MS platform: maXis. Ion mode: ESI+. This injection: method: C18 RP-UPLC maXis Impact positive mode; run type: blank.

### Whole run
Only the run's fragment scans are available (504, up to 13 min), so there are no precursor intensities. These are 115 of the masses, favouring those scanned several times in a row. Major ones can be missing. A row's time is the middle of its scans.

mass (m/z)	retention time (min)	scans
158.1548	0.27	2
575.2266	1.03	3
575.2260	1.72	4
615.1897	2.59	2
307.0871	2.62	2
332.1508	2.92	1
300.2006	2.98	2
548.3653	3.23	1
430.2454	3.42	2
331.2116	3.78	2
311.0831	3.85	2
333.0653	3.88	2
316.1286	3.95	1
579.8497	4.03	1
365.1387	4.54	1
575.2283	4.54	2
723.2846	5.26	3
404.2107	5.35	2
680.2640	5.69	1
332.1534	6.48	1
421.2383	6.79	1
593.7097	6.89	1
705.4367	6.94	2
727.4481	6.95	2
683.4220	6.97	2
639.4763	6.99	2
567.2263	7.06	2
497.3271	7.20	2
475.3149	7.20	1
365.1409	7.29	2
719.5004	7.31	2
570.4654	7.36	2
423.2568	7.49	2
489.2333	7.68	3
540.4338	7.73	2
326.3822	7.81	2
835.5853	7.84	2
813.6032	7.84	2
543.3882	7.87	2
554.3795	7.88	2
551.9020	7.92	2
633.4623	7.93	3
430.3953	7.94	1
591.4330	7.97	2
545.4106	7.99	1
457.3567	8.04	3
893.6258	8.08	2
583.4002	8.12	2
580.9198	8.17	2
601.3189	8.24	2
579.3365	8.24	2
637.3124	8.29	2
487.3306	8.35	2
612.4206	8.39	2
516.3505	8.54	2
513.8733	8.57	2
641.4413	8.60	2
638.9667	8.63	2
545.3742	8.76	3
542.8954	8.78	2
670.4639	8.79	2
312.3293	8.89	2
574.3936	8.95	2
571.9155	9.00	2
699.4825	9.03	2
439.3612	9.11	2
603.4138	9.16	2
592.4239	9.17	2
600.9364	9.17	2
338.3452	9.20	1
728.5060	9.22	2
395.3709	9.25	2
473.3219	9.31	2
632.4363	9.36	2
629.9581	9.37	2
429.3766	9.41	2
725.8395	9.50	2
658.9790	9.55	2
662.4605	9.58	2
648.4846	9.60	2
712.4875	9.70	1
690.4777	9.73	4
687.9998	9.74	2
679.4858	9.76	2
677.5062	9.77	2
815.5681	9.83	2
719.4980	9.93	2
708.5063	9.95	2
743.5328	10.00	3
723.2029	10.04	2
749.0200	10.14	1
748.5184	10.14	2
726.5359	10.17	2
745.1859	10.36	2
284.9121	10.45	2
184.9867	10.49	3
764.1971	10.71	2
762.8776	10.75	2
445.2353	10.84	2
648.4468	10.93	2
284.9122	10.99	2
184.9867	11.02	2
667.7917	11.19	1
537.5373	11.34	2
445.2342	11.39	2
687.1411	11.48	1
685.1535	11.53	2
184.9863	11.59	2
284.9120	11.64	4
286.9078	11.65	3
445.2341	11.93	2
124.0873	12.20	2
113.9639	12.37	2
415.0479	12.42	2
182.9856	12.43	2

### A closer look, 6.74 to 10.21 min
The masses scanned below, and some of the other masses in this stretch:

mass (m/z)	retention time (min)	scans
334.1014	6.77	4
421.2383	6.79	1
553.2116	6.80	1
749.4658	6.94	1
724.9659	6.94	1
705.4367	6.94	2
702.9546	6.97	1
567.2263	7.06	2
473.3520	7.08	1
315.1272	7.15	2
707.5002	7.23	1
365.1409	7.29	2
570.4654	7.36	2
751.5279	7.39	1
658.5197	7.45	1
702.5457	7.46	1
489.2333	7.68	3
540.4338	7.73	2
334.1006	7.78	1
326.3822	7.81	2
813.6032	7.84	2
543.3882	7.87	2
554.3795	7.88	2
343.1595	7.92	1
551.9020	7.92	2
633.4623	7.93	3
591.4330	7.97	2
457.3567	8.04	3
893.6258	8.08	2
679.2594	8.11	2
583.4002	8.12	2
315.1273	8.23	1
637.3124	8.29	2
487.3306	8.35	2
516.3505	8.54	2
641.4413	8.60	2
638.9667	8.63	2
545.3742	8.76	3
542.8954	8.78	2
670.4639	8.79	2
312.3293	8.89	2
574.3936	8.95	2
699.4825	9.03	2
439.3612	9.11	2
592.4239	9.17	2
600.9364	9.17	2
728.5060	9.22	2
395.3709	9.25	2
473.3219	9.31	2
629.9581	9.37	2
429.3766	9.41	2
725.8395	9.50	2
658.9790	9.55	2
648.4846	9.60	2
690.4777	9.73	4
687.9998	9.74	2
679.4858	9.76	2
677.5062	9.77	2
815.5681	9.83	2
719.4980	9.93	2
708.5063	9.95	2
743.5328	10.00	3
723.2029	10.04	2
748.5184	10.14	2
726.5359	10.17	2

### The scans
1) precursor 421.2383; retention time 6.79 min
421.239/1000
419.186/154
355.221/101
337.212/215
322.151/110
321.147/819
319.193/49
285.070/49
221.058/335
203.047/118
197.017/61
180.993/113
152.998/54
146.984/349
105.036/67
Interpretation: C18H39NaO7P+; most likely C18H39O7P as [M+Na]+. No structure assigned. A better scan would help confirm this. Estimated probability 0.93.
Chance of each structure for C18H39O7P [M+Na]+:
- Tri(butoxyethyl)phosphate, CCCCOCCOP(=O)(OCCOCCCC)OCCOCCCC 0.38
- tris[2-(2-methylpropoxy)ethyl] phosphate, CC(C)COCCOP(=O)(OCCOCC(C)C)OCCOCC(C)C 0.11
- tris[2-[(2-methylpropan-2-yl)oxy]ethyl] phosphate, CC(C)(C)OCCOP(=O)(OCCOC(C)(C)C)OCCOC(C)(C)C 0.03
- not listed 0.48
Peaks:
- 337.212 C16H34O5P+ loss of C2H5NaO2
- 321.147 C12H27NaO6P+ loss of C6H12O
- 146.984 C4H4O4P+

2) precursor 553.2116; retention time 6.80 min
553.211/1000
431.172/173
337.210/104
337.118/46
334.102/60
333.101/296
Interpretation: Best ion formula, uncertain: C28H34NaO10+. A better scan would help confirm this. Estimated probability 0.72.
Chance of each structure for C28H34O10 [M+Na]+:
- bis[2-(2-benzoyloxyethoxy)ethyl] hexanedioate, O=C(CCCCC(=O)OCCOCCOC(=O)c1ccccc1)OCCOCCOC(=O)c1ccccc1 0.26
- not listed 0.74
Peaks:
- 553.211 precursor
- 333.101 C17H17O7+

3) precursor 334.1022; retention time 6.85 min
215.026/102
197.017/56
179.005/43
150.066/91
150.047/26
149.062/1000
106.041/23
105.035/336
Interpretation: Tentative formulas, best first: C16H17FN3O2S+, score 0.47.

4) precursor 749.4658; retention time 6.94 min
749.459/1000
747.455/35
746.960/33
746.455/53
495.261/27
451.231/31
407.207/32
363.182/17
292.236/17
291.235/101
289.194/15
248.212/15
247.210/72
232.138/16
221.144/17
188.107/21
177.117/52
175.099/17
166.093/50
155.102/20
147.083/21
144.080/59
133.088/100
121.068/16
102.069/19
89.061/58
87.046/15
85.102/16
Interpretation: Small ions: 89.061 C4H9O2+, 87.046 C4H7O2+, 85.102 C6H13+. Possible markers: 89.061 (polyethylene glycol unit).

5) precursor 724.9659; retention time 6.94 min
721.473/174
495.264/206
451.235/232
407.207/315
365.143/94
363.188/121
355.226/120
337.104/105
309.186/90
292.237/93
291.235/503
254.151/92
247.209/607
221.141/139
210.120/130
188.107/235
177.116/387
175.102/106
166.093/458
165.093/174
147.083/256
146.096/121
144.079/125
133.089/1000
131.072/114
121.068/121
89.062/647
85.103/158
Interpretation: Small ions: 85.103 C6H13+.

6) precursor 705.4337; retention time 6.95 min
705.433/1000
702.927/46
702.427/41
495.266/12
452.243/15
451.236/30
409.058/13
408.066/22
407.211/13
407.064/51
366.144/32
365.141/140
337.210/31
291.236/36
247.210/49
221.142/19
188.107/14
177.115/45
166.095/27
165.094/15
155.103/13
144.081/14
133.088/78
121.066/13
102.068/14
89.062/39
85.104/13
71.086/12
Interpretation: Small ions: 89.062 C4H9O2+, 71.086 C5H11+. Possible markers: 89.062 (polyethylene glycol unit).

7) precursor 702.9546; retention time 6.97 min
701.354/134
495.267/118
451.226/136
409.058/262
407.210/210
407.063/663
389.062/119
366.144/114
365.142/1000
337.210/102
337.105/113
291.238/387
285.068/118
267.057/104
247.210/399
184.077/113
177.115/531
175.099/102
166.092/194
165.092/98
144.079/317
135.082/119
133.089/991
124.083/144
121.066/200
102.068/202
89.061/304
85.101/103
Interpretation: Small ions: 89.061 C4H9O2+, 85.101 C6H13+. Possible markers: 89.061 (polyethylene glycol unit).

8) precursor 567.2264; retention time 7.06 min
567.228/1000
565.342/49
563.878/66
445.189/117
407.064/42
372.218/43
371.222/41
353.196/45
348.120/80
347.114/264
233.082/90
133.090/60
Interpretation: Best ion formula, uncertain: C29H36NaO10+. A better scan would help confirm this. Estimated probability 0.84.
Chance of each structure for C29H36O10 [M+Na]+:
- 10-Deacetylbaccatin III, CC(=O)OC12COC1CC(O)C1(C)C(=O)C(O)C3=C(C)C(O)CC(O)(C(OC(=O)c4ccccc4)C21)C3(C)C 0.38
- C=C(C)C12OC3(C)OC1C1C(O)C(C)(O)C(O)C4(O)C(O)C(C)=CC4C1(O3)C(C)C2OC(=O)c1ccccc1 0.04
- not listed 0.58
Peaks:
- 233.082 C13H13O4+

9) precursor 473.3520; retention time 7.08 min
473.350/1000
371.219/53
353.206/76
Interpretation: Best ion formula, uncertain: C26H49O7+. A better scan would help confirm this.

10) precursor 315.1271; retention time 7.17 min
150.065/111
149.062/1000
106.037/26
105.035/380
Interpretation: Best ion formula, uncertain: C18H19O5+. Much of the strong signal is not assigned to this ion.

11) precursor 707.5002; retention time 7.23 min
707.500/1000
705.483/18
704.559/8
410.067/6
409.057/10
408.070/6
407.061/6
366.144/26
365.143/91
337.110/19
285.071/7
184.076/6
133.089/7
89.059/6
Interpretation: C35H72NaO12+; most likely C35H72O12 as [M+Na]+. No structure assigned. This ion alone may not settle the call. Estimated probability 0.72.
Peaks:
- 707.500 precursor
- 89.059 C4H9O2+

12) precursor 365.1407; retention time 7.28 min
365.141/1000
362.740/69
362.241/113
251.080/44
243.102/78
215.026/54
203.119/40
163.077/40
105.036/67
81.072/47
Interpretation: Composition C20H22NaO5+; not identified further. This ion alone may not settle the call.

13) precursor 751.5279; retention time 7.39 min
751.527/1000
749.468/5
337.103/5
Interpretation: Best ion formula, uncertain: C37H76NaO13+. This ion alone may not settle the call.

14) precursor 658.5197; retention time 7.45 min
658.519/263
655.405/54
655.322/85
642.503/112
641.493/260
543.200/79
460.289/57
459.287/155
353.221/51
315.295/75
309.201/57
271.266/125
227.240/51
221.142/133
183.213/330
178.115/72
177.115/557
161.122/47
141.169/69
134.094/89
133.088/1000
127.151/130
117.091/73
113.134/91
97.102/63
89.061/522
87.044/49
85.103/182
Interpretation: Best ion formula, uncertain: C37H72NO8+. The call may need more than this one scan. Estimated probability 0.55.
Peaks:
- 658.519 precursor
- 641.493 C37H69O8+ loss of NH3
- 271.266 C17H35O2+
- 117.091 C6H13O2+
- 113.134 C8H17+
- 97.102 C7H13+
- 87.044 C4H7O2+
- 85.103 C6H13+

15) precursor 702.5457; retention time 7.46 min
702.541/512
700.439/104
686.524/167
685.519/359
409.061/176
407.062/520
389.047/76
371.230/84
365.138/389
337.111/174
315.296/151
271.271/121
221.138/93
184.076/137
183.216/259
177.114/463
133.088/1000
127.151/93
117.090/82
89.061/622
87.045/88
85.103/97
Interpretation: Best ion formula, uncertain: C35H76NO12+. Estimated probability 0.63.
Peaks:
- 702.541 precursor
- 685.519 C35H73O12+ loss of NH3
- 371.230 C16H35O9+
- 221.138 C10H21O5+
- 184.076 C12H10NO+
- 133.088 C6H13O3+
- 117.090 C6H13O2+
- 89.061 C4H9O2+
- 87.045 C4H7O2+
- 85.103 C6H13+

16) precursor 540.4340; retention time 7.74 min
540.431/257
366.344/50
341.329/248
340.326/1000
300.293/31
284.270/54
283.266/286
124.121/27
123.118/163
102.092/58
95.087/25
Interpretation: Composition C31H58NO6+; not identified further. Much of the strong signal is not assigned to this ion.

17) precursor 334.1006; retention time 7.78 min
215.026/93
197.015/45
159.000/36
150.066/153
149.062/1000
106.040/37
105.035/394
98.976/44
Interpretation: Tentative formulas, best first: C19H16N3OS+, score 0.56. Top candidate: [M+H]+ of C19H15N3OS.

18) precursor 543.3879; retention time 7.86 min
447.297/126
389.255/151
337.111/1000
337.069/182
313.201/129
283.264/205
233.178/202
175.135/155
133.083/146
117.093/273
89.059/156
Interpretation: Small ions: 117.093 C6H13O2+, 89.059 C4H9O2+. Possible markers: 89.059 (polyethylene glycol unit).

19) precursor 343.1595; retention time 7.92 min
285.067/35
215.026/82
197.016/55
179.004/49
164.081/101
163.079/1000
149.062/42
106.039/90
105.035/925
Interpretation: Tentative formulas, best first: C18H23N4OS+, score 0.35.

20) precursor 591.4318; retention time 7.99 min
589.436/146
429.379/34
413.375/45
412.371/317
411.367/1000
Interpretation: Best ion formula, uncertain: C35H59O7+. A better scan would help confirm this. Estimated probability 0.68.
Chance of each structure for C35H58O7 [M+H]+:
- CCC(CCC(C)C1CCC2C3C(=O)C=C4CC(OC5OC(CO)C(O)C(O)C5O)CCC4(C)C3CCC12C)C(C)C 0.18
- not listed 0.82
Peaks:
- 411.367 C29H47O+ loss of C6H12O6

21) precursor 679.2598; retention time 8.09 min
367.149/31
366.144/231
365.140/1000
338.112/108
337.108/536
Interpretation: Tentative formulas, best first: C33H43O15+, score 0.35.

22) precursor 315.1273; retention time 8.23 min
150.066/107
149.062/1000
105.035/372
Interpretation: Best ion formula, uncertain: C18H19O5+. Much of the strong signal is not assigned to this ion.

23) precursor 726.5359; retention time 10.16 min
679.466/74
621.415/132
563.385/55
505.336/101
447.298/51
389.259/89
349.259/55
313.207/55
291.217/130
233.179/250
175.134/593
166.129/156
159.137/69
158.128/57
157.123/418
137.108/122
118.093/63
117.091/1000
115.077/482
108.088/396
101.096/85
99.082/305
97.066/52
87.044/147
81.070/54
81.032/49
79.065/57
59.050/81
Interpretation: Small ions: 87.044 C4H7O2+, 59.050 C3H7O+.

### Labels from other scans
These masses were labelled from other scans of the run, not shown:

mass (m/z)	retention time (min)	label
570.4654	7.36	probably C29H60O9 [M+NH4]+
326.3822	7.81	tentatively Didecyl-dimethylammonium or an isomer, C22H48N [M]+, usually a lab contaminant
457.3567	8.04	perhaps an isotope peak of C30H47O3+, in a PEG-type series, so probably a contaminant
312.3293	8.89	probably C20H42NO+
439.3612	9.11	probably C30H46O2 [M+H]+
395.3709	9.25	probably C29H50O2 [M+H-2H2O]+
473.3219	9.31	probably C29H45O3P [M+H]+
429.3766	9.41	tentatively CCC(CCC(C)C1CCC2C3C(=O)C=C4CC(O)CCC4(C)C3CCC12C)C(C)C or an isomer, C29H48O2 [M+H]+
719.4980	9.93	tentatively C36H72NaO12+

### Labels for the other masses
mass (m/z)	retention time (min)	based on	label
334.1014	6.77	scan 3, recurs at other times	unknown (perhaps background, or a peak's tail)
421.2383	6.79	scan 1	probably C18H39O7P [M+Na]+
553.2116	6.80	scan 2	tentatively C28H34NaO10+
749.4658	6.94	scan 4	unknown
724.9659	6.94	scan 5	unknown
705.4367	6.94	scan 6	unknown
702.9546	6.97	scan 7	unknown
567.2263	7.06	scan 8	tentatively C29H36NaO10+
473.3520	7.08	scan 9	tentatively C26H49O7+
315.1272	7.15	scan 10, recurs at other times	tentatively C18H19O5+ (the spectrum may be mixed) (perhaps background, or a peak's tail)
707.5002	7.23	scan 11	probably C35H72O12 [M+Na]+
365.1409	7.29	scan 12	probably C20H22NaO5+
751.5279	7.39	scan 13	tentatively C37H76NaO13+
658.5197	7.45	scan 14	tentatively C37H72NO8+
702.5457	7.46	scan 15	tentatively C35H76NO12+
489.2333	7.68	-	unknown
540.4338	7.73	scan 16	probably C31H58NO6+ (the spectrum may be mixed)
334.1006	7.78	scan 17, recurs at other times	unknown (perhaps background, or a peak's tail)
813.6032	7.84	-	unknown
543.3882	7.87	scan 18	unknown
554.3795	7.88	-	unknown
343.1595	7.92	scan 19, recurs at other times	unknown (perhaps background, or a peak's tail)
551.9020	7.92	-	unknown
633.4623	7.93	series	probably a PEG-type polymer or detergent, in a series with steps of C2H4O
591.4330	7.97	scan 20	tentatively C35H59O7+
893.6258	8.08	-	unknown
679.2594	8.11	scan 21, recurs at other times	unknown (perhaps background, or a peak's tail)
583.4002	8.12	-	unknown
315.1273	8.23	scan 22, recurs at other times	tentatively C18H19O5+ (the spectrum may be mixed) (perhaps background, or a peak's tail)
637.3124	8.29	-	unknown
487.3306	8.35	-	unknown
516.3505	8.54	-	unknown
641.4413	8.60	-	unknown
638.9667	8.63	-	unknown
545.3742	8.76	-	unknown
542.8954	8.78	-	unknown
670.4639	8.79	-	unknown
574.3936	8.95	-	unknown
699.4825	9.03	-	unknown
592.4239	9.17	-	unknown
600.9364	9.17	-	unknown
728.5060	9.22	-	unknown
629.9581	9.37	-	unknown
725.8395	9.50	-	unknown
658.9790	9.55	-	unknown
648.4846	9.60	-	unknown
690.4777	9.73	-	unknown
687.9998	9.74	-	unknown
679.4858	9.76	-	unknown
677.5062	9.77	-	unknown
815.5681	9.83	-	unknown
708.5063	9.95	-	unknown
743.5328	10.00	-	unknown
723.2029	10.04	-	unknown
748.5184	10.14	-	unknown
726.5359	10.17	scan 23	unknown